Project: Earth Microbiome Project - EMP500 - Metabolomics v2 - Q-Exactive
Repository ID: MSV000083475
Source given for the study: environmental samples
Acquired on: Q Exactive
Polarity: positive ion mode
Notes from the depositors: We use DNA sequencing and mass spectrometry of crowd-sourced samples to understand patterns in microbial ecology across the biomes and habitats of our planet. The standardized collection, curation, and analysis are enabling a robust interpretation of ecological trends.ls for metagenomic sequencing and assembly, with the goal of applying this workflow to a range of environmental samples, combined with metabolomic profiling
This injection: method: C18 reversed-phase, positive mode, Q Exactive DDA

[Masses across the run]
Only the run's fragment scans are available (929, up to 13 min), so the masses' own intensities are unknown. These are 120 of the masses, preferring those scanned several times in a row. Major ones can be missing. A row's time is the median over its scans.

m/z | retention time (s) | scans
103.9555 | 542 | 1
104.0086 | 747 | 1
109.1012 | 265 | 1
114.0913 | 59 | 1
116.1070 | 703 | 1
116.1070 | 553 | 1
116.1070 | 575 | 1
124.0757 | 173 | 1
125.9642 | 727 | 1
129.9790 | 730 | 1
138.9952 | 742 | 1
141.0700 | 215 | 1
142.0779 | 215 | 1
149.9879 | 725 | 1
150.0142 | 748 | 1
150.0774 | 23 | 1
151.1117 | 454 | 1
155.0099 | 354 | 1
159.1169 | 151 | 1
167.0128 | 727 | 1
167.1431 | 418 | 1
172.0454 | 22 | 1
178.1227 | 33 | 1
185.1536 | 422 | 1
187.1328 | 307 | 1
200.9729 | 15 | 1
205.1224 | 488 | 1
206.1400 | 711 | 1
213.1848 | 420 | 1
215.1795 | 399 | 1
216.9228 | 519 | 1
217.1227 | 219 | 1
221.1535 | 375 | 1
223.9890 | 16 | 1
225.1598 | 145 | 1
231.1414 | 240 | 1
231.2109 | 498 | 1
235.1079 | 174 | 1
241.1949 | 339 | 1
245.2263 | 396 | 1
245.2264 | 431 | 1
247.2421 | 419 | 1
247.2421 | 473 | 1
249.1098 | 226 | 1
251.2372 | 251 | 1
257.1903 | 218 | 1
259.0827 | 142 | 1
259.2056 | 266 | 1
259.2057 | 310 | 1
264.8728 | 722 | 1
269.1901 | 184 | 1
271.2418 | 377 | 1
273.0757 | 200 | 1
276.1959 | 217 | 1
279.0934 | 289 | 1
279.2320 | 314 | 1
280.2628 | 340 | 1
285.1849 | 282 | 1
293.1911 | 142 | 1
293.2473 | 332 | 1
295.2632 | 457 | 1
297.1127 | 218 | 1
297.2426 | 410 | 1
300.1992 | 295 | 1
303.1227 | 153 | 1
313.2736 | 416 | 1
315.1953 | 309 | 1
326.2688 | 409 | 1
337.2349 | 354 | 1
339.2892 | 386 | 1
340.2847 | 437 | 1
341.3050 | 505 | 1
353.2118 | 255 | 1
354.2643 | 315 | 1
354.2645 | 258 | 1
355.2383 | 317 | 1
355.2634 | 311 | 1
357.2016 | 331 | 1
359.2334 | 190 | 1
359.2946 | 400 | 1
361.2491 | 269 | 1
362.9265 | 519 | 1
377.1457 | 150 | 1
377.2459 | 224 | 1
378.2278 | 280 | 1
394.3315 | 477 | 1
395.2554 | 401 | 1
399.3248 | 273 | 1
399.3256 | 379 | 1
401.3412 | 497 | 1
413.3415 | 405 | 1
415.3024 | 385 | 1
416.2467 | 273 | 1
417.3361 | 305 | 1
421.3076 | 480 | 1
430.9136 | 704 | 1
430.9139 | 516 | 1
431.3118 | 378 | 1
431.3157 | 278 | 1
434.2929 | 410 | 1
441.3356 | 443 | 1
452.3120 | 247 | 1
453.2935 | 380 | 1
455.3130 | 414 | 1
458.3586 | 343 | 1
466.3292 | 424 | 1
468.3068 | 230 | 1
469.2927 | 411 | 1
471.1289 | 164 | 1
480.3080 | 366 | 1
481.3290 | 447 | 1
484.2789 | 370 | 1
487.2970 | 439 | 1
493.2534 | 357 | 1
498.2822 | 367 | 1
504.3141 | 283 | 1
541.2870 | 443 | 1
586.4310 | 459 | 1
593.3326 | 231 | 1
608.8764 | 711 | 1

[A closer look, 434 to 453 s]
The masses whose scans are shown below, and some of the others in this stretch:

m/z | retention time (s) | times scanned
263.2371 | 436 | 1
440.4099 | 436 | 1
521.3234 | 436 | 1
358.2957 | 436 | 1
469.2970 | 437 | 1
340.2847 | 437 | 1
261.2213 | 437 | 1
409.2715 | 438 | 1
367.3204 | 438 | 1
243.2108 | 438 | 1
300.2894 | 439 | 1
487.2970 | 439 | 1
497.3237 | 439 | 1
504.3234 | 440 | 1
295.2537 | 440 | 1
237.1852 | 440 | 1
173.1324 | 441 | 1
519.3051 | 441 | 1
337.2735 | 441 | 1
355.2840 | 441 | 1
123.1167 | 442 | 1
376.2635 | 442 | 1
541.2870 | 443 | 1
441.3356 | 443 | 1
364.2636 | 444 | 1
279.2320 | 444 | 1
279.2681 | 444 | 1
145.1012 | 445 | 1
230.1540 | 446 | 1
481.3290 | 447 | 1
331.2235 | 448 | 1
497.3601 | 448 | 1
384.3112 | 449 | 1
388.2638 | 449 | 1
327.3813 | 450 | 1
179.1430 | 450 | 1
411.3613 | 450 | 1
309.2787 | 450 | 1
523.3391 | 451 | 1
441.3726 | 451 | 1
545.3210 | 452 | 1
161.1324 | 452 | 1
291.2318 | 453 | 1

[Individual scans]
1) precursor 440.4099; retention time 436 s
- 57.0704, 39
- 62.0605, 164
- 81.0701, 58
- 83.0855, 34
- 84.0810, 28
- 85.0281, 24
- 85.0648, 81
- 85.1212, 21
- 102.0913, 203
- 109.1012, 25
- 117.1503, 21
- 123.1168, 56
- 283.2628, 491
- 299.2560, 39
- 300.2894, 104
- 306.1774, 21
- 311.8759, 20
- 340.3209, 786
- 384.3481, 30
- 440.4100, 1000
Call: C27H54NO3+; most likely C27H53NO3 as [M+H]+. No structure assigned.
Annotated peaks:
  57.0704: C4H9+
  62.0605: C2H8NO+
  81.0701: C6H9+
  83.0855: C6H11+
  85.0648: C5H9O+
  102.0913: C5H12NO+
  123.1168: C9H15+
  283.2628: C18H35O2+
  300.2894: C18H38NO2+
  340.3209: C21H42NO2+
  440.4100: C27H54NO3+ precursor
Ranked candidates for C27H53NO3 [M+H]+:
  CCCCCCCCCCCCCCCC(=O)OCCN1C(C)(C)CC(O)CC1(C)C (in silico), p=0.20
  other, p=0.80

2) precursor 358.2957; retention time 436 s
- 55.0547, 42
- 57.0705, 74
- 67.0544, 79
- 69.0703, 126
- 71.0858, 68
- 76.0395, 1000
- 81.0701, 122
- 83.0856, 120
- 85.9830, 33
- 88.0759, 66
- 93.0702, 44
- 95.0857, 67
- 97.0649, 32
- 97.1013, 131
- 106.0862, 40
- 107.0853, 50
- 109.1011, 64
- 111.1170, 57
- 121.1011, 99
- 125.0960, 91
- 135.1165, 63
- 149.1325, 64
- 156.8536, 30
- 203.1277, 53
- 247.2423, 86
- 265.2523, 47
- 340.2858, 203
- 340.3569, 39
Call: Ion formula C20H40NO4+; adduct and structure open.
Annotated peaks:
  55.0547: C4H7+
  57.0705: C4H9+
  67.0544: C5H7+
  69.0703: C5H9+
  71.0858: C5H11+
  76.0395: C2H6NO2+
  81.0701: C6H9+
  83.0856: C6H11+
  88.0759: C4H10NO+
  93.0702: C7H9+
  95.0857: C7H11+
  97.1013: C7H13+
  107.0853: C8H11+
  109.1011: C8H13+
  111.1170: C8H15+
  121.1011: C9H13+
  125.0960: C8H13O+
  135.1165: C10H15+
  149.1325: C11H17+
  203.1277: C10H19O4+
  247.2423: C18H31+
  265.2523: C18H33O+ (loss of C2H7NO3)

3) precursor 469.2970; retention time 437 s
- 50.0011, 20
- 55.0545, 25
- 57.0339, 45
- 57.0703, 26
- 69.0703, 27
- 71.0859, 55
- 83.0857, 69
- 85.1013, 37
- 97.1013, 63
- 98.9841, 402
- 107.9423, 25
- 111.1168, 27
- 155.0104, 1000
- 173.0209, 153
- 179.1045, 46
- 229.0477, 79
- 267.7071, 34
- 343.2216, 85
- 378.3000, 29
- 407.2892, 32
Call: Low-mass fragments fit 97.1013 C7H13+, 83.0857 C6H11+, 71.0859 C5H11+. No formula scored well. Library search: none.

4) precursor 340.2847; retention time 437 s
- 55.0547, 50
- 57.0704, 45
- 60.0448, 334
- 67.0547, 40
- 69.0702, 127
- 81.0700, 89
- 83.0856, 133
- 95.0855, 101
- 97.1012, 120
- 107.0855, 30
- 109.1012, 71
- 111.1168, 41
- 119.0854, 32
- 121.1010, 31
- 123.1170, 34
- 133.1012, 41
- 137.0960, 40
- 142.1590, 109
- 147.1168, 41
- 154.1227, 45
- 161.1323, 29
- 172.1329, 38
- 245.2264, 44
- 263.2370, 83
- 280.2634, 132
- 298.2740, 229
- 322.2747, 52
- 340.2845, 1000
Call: Ion formula C20H38NO3+; adduct and structure open.
Annotated peaks:
  55.0547: C4H7+
  57.0704: C4H9+
  60.0448: C2H6NO+
  67.0547: C5H7+
  69.0702: C5H9+
  81.0700: C6H9+
  83.0856: C6H11+
  95.0855: C7H11+
  97.1012: C7H13+
  107.0855: C8H11+
  109.1012: C8H13+
  111.1168: C8H15+
  119.0854: C9H11+
  121.1010: C9H13+
  123.1170: C9H15+
  133.1012: C10H13+
  137.0960: C9H13O+
  142.1590: C9H20N+
  147.1168: C11H15+
  154.1227: C9H16NO+
  161.1323: C12H17+
  172.1329: C9H18NO2+
  245.2264: C18H29+
  263.2370: C18H31O+ (loss of C2H7NO2)
  280.2634: C18H34NO+ (loss of C2H4O2)
  298.2740: C18H36NO2+ (loss of C2H2O)
  322.2747: C20H36NO2+ (loss of H2O)
  340.2845: C20H38NO3+ precursor

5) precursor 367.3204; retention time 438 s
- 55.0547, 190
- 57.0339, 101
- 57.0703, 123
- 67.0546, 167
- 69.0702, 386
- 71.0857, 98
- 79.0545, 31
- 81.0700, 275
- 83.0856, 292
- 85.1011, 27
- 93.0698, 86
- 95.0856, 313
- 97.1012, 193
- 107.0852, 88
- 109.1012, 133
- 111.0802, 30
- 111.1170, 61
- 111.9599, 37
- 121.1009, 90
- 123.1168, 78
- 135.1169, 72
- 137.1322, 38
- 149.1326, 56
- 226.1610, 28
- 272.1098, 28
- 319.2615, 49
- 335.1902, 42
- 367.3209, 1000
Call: Ion formula C23H43O3+; adduct and structure open. Likely class: Glycerolipids.
Annotated peaks:
  55.0547: C4H7+
  57.0339: C3H5O+
  57.0703: C4H9+
  67.0546: C5H7+
  69.0702: C5H9+
  71.0857: C5H11+
  79.0545: C6H7+
  81.0700: C6H9+
  83.0856: C6H11+
  85.1011: C6H13+
  93.0698: C7H9+
  95.0856: C7H11+
  97.1012: C7H13+
  107.0852: C8H11+
  109.1012: C8H13+
  111.0802: C7H11O+
  111.1170: C8H15+
  121.1009: C9H13+
  123.1168: C9H15+
  135.1169: C10H15+
  137.1322: C10H17+
  149.1326: C11H17+
  367.3209: C23H43O3+ precursor

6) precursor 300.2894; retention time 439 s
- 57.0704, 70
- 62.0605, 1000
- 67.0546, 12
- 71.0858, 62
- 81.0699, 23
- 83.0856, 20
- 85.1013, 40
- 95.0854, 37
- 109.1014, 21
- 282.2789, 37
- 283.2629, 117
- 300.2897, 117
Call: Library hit: Palmitoylethanolamide; C18H37NO2; [M+H]+; CCCCCCCCCCCCCCCC(=O)NCCO. Branching and double-bond position are not determined by this spectrum.
Annotated peaks:
  57.0704: C4H9+
  62.0605: C2H8NO+
  67.0546: C5H7+
  71.0858: C5H11+
  81.0699: C6H9+
  83.0856: C6H11+
  85.1013: C6H13+
  95.0854: C7H11+
  109.1014: C8H13+
  282.2789: C18H36NO+ (loss of H2O)
  283.2629: C18H35O2+ (loss of NH3)
  300.2897: C18H38NO2+ precursor

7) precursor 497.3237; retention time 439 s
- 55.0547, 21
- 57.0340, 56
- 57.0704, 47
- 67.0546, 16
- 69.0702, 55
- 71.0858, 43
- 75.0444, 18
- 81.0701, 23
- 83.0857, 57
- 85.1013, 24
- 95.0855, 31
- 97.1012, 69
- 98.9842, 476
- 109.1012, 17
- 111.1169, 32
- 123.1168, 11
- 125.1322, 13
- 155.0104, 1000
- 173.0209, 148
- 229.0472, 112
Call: [M+H]+ of LPG O-18:1, C24H49O8P.
Annotated peaks:
  57.0340: C3H5O+
  57.0704: C4H9+
  69.0702: C5H9+
  71.0858: C5H11+
  83.0857: C6H11+
  97.1012: C7H13+
  98.9842: H4O4P+
  155.0104: C3H8O5P+
  173.0209: C3H10O6P+
  229.0472: C6H14O7P+

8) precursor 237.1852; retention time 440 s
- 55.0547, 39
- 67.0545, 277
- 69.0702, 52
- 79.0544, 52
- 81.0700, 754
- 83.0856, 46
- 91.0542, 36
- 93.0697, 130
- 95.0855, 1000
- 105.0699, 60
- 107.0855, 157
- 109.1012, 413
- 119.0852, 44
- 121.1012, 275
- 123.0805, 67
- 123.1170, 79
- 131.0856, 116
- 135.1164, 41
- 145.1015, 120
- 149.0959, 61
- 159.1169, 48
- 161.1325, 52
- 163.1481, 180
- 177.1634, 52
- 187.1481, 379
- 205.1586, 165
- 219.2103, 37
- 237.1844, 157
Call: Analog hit: FA 18:3 methyl ester | [M+H]+ | delta -56.0626 | -C4H8. 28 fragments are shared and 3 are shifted. That gives C15H24O2 ([M+H]+). Suggests C4H8 fewer (shorter chain). The link is tentative.
Annotated peaks:
  55.0547: C4H7+
  67.0545: C5H7+
  69.0702: C5H9+
  79.0544: C6H7+
  81.0700: C6H9+
  83.0856: C6H11+
  91.0542: C7H7+
  93.0697: C7H9+
  95.0855: C7H11+
  105.0699: C8H9+
  107.0855: C8H11+
  109.1012: C8H13+
  119.0852: C9H11+
  121.1012: C9H13+
  123.0805: C8H11O+
  123.1170: C9H15+
  135.1164: C10H15+
  149.0959: C10H13O+ (loss of C5H12O)
  159.1169: C12H15+
  161.1325: C12H17+ (loss of C3H8O2)
  163.1481: C12H19+ (loss of C3H6O2)
  187.1481: C14H19+
  205.1586: C14H21O+ (loss of CH4O)
  237.1844: C15H25O2+ precursor

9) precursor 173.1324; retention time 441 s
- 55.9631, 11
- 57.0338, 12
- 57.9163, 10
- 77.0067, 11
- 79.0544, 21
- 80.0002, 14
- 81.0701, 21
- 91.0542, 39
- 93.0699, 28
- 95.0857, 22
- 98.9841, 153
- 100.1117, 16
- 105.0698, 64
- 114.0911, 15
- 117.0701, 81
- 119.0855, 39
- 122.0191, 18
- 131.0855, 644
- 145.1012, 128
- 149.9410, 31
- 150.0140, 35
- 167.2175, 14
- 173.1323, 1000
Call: Ion formula C13H17+; adduct and structure open.
Annotated peaks:
  91.0542: C7H7+ (loss of C6H10)
  93.0699: C7H9+ (loss of C6H8)
  105.0698: C8H9+ (loss of C5H8)
  117.0701: C9H9+ (loss of C4H8)
  119.0855: C9H11+ (loss of C4H6)
  131.0855: C10H11+ (loss of C3H6)
  145.1012: C11H13+ (loss of C2H4)
  173.1323: C13H17+ precursor
Ranked candidates for C13H18O [M+H-H2O]+:
  10-tetracyclo[6.4.0.04,12.05,9]dodec-10-enylmethanol, OCC1=CC2C3CCC2C2CCC3C12, p=0.05
  2,3,4,5,6,7,8,9-octahydro-1H-fluoren-9-ol, OC1C2=C(CCCC2)C2=C1CCCC2, p=0.05
  other, p=0.90

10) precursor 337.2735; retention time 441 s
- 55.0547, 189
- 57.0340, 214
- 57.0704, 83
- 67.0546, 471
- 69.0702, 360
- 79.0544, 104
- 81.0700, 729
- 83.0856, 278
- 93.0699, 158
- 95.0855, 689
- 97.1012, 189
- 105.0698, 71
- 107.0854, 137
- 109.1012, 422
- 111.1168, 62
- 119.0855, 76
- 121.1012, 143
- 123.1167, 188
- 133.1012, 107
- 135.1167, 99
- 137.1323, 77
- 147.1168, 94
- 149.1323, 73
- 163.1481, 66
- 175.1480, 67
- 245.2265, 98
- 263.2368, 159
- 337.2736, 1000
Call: Ion formula C21H37O3+; adduct and structure open.
Annotated peaks:
  55.0547: C4H7+
  57.0340: C3H5O+
  57.0704: C4H9+
  67.0546: C5H7+
  69.0702: C5H9+
  79.0544: C6H7+
  81.0700: C6H9+
  83.0856: C6H11+
  93.0699: C7H9+
  95.0855: C7H11+
  97.1012: C7H13+
  105.0698: C8H9+
  107.0854: C8H11+
  109.1012: C8H13+
  111.1168: C8H15+
  119.0855: C9H11+
  121.1012: C9H13+
  123.1167: C9H15+
  133.1012: C10H13+
  135.1167: C10H15+
  137.1323: C10H17+
  147.1168: C11H15+
  149.1323: C11H17+
  163.1481: C12H19+
  175.1480: C13H19+
  245.2265: C18H29+ (loss of C3H8O3)
  263.2368: C18H31O+ (loss of C3H6O2)
  337.2736: C21H37O3+ precursor

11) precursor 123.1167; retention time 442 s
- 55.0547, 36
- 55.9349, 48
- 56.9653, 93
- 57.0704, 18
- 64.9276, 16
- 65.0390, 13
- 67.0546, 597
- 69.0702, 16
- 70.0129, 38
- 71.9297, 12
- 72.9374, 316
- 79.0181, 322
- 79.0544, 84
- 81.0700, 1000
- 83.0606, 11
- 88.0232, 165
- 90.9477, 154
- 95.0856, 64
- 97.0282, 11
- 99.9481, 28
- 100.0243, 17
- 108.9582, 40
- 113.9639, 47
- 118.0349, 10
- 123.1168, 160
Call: Ion formula C9H15+; adduct and structure open. May be an in-source fragment.
Annotated peaks:
  67.0546: C5H7+ (loss of C4H8)
  79.0544: C6H7+ (loss of C3H8)
  81.0700: C6H9+ (loss of C3H6)
  95.0856: C7H11+ (loss of C2H4)
  123.1168: C9H15+ precursor

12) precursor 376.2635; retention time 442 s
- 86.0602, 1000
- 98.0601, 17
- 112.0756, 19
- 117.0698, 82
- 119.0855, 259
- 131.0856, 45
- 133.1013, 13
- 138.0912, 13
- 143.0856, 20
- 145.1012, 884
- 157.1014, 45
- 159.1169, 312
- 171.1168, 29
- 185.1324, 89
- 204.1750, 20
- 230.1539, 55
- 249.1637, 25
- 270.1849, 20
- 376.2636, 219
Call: Ion formula probably C26H34NO+.
Annotated peaks:
  86.0602: C4H8NO+
  117.0698: C9H9+
  119.0855: C9H11+
  131.0856: C10H11+
  145.1012: C11H13+
  157.1014: C12H13+
  159.1169: C12H15+
  185.1324: C14H17+
  230.1539: C15H20NO+
  376.2636: C26H34NO+ precursor

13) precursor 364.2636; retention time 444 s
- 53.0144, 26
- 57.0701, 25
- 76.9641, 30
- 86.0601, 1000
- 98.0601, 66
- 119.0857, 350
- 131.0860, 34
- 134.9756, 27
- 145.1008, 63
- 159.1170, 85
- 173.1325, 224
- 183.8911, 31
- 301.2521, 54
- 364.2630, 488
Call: Ion formula C25H34NO+; adduct and structure open.
Annotated peaks:
  86.0601: C4H8NO+
  98.0601: C5H8NO+
  119.0857: C9H11+
  145.1008: C11H13+
  159.1170: C12H15+
  173.1325: C13H17+
  364.2630: C25H34NO+ precursor

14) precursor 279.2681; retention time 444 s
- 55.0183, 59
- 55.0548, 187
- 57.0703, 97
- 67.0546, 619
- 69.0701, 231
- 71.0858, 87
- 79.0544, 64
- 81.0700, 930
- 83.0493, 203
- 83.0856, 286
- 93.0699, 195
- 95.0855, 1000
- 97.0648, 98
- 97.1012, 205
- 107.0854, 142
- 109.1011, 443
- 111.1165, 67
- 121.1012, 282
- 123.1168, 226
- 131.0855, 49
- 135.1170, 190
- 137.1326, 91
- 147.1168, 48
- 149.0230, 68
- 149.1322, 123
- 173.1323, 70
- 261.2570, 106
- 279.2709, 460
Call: Ion formula C19H35O+; adduct and structure open.
Annotated peaks:
  55.0183: C3H3O+
  55.0548: C4H7+
  57.0703: C4H9+
  67.0546: C5H7+
  69.0701: C5H9+
  71.0858: C5H11+
  79.0544: C6H7+
  81.0700: C6H9+
  83.0493: C5H7O+
  83.0856: C6H11+
  93.0699: C7H9+
  95.0855: C7H11+
  97.0648: C6H9O+
  97.1012: C7H13+
  107.0854: C8H11+
  109.1011: C8H13+
  111.1165: C8H15+
  121.1012: C9H13+
  123.1168: C9H15+
  135.1170: C10H15+
  137.1326: C10H17+
  147.1168: C11H15+
  149.1322: C11H17+
  261.2570: C19H33+ (loss of H2O)
  279.2709: C19H35O+ precursor

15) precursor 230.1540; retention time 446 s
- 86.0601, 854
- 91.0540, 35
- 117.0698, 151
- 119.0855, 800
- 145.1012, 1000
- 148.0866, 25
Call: Ion formula C15H20NO+; adduct and structure open.
Annotated peaks:
  86.0601: C4H8NO+
  117.0698: C9H9+
  119.0855: C9H11+
  145.1012: C11H13+ (loss of C4H7NO)

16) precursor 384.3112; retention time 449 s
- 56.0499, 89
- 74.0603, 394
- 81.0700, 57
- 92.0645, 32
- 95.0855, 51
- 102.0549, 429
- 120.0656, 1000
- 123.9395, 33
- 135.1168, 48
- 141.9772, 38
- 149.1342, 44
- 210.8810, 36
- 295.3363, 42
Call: Lipid FA 18:1 amide of threonine (C22H41NO4, [M+H]+), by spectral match.
Annotated peaks:
  56.0499: C3H6N+
  74.0603: C3H8NO+
  81.0700: C6H9+
  95.0855: C7H11+
  102.0549: C4H8NO2+
  120.0656: C4H10NO3+
  135.1168: C10H15+

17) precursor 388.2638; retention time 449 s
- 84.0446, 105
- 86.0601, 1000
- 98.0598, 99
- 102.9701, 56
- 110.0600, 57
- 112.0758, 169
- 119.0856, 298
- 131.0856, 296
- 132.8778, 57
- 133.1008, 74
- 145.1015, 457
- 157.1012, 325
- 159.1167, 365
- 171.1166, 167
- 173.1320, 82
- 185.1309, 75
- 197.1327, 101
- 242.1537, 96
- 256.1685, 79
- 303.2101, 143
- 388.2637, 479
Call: Ion formula C27H34NO+; adduct and structure open.
Annotated peaks:
  84.0446: C4H6NO+
  86.0601: C4H8NO+
  98.0598: C5H8NO+
  110.0600: C6H8NO+
  112.0758: C6H10NO+
  119.0856: C9H11+
  131.0856: C10H11+
  133.1008: C10H13+
  145.1015: C11H13+
  157.1012: C12H13+
  159.1167: C12H15+
  171.1166: C13H15+
  173.1320: C13H17+
  197.1327: C15H17+
  242.1537: C16H20NO+
  303.2101: C23H27+ (loss of C4H7NO)
  388.2637: C27H34NO+ precursor

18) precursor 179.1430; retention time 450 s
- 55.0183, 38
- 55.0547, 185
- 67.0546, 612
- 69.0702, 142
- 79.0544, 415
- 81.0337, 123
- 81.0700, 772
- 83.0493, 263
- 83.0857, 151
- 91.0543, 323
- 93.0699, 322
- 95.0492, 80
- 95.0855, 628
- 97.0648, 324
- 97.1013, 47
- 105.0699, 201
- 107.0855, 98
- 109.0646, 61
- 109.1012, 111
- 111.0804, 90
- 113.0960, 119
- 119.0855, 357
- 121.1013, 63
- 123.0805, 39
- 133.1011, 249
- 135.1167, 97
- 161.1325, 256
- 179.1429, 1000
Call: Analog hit: FA 18:2 | [M+H-H2O]+ | delta -84.0939 | -C6H12. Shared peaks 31, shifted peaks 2. That gives C12H19O+.
Annotated peaks:
  55.0183: C3H3O+
  55.0547: C4H7+
  67.0546: C5H7+
  69.0702: C5H9+
  79.0544: C6H7+
  81.0700: C6H9+ (loss of C6H10O)
  83.0493: C5H7O+ (loss of C7H12)
  83.0857: C6H11+ (loss of C6H8O)
  91.0543: C7H7+ (loss of C5H12O)
  93.0699: C7H9+ (loss of C5H10O)
  95.0492: C6H7O+ (loss of C6H12)
  95.0855: C7H11+ (loss of C5H8O)
  97.0648: C6H9O+ (loss of C6H10)
  97.1013: C7H13+ (loss of C5H6O)
  105.0699: C8H9+ (loss of C4H10O)
  107.0855: C8H11+ (loss of C4H8O)
  109.0646: C7H9O+ (loss of C5H10)
  109.1012: C8H13+ (loss of C4H6O)
  111.0804: C7H11O+ (loss of C5H8)
  119.0855: C9H11+ (loss of C3H8O)
  121.1013: C9H13+ (loss of C3H6O)
  123.0805: C8H11O+ (loss of C4H8)
  133.1011: C10H13+ (loss of C2H6O)
  135.1167: C10H15+ (loss of C2H4O)
  161.1325: C12H17+ (loss of H2O)
  179.1429: C12H19O+ precursor

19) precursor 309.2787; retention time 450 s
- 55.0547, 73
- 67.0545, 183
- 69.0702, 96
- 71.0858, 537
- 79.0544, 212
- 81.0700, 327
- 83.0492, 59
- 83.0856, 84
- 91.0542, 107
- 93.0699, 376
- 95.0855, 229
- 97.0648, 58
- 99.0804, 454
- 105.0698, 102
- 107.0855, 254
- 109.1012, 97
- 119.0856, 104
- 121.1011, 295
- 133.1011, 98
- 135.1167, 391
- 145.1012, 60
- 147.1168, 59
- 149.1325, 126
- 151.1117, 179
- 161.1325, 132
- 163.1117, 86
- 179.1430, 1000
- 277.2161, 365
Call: Ion formula C20H37O2+; adduct and structure open.
Annotated peaks:
  55.0547: C4H7+
  67.0545: C5H7+
  69.0702: C5H9+
  71.0858: C5H11+
  79.0544: C6H7+
  81.0700: C6H9+
  83.0492: C5H7O+
  83.0856: C6H11+
  91.0542: C7H7+
  93.0699: C7H9+
  95.0855: C7H11+
  97.0648: C6H9O+
  99.0804: C6H11O+
  105.0698: C8H9+
  107.0855: C8H11+
  109.1012: C8H13+
  119.0856: C9H11+
  121.1011: C9H13+
  133.1011: C10H13+
  135.1167: C10H15+
  145.1012: C11H13+
  147.1168: C11H15+
  149.1325: C11H17+
  151.1117: C10H15O+
  161.1325: C12H17+
  163.1117: C11H15O+
  179.1430: C12H19O+

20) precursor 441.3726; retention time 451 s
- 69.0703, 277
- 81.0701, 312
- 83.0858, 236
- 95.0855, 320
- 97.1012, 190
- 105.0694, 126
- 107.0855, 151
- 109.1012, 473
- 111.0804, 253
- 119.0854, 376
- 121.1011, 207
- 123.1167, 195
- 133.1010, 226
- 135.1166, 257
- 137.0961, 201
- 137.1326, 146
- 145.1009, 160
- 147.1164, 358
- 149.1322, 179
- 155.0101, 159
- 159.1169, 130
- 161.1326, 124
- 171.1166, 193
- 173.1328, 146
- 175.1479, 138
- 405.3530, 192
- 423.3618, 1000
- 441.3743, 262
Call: Ion formula C30H49O2+; adduct and structure open.
Annotated peaks:
  69.0703: C5H9+
  81.0701: C6H9+
  83.0858: C6H11+
  95.0855: C7H11+
  97.1012: C7H13+
  105.0694: C8H9+
  107.0855: C8H11+
  109.1012: C8H13+
  111.0804: C7H11O+
  119.0854: C9H11+
  121.1011: C9H13+
  123.1167: C9H15+
  133.1010: C10H13+
  135.1166: C10H15+
  137.0961: C9H13O+
  137.1326: C10H17+
  145.1009: C11H13+
  147.1164: C11H15+
  149.1322: C11H17+
  159.1169: C12H15+
  161.1326: C12H17+
  171.1166: C13H15+
  173.1328: C13H17+
  175.1479: C13H19+
  423.3618: C30H47O+ (loss of H2O)
  441.3743: C30H49O2+ precursor

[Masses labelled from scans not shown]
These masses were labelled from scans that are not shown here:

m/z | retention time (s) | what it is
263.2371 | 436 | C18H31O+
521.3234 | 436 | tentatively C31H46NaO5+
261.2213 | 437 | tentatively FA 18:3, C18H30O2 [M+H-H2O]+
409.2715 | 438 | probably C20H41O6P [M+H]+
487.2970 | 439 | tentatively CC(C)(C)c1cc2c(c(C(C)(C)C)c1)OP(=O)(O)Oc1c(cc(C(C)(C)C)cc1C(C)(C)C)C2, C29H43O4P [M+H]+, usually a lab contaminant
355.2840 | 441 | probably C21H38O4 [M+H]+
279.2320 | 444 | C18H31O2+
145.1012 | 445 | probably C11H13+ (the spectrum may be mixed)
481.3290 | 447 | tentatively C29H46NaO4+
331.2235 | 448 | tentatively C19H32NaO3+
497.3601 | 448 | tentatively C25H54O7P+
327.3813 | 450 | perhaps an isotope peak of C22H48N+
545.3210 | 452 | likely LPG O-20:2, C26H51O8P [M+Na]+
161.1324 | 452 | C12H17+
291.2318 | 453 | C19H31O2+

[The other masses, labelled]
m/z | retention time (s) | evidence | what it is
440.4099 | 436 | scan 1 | probably C27H53NO3 [M+H]+
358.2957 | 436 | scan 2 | C20H40NO4+
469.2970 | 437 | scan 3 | unknown
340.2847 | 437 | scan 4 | C20H38NO3+
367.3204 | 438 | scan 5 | C23H43O3+
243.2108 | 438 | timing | probably [M+H-2H2O]+ of the molecule that gives 261.2213 (tentatively FA 18:3)
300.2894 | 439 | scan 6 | putatively Palmitoylethanolamide or an isomer, C18H37NO2 [M+H]+
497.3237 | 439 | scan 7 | LPG O-18:1, C24H49O8P [M+H]+
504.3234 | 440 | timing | probably [M+NH4]+ of the molecule that gives 487.2970 (C29H43O4P), usually a lab contaminant
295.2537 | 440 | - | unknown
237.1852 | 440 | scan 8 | probably C15H24O2 [M+H]+
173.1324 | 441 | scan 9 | C13H17+
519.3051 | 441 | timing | probably [M+Na]+ of the molecule that gives 497.3237 (LPG O-18:1)
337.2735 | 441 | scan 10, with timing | probably [M+H-H2O]+ of the molecule that gives 355.2840 (C21H38O4)
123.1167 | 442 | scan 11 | C9H15+
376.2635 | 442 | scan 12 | tentatively C26H34NO+
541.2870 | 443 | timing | probably [M+2Na-H]+ of the molecule that gives 497.3237 (LPG O-18:1)
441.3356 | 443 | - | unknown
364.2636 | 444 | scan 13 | C25H34NO+
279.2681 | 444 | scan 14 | C19H35O+
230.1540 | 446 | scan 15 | C15H20NO+
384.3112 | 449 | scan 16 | putatively FA 18:1 amide of threonine, C22H41NO4 [M+H]+
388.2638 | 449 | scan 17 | C27H34NO+
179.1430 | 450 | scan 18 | C12H19O+
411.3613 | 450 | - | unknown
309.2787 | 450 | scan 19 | C20H37O2+
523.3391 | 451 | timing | probably [M+H]+ of the molecule that gives 545.3210 (likely LPG O-20:2)
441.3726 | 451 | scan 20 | C30H49O2+

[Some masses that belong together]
- At 437 s, 2 masses probably come from one molecule, tentatively FA 18:3 (C18H30O2): 261.2213 [M+H-H2O]+ and 243.2108 [M+H-2H2O]+.
- At 439 s, 2 masses probably come from one molecule, tentatively CC(C)(C)c1cc2c(c(C(C)(C)C)c1)OP(=O)(O)Oc1c(cc(C(C)(C)C)cc1C(C)(C)C)C2 (C29H43O4P), usually a lab contaminant: 487.2970 [M+H]+ and 504.3234 [M+NH4]+.
- At 439 s, 3 masses probably come from one molecule, LPG O-18:1 (C24H49O8P): 497.3237 [M+H]+, 519.3051 [M+Na]+ and 541.2870 [M+2Na-H]+.
- At 441 s, 2 masses probably come from one molecule, C21H38O4: 355.2840 [M+H]+ and 337.2735 [M+H-H2O]+.
- At 452 s, 2 masses probably come from one molecule, likely LPG O-20:2 (C26H51O8P): 545.3210 [M+Na]+ and 523.3391 [M+H]+.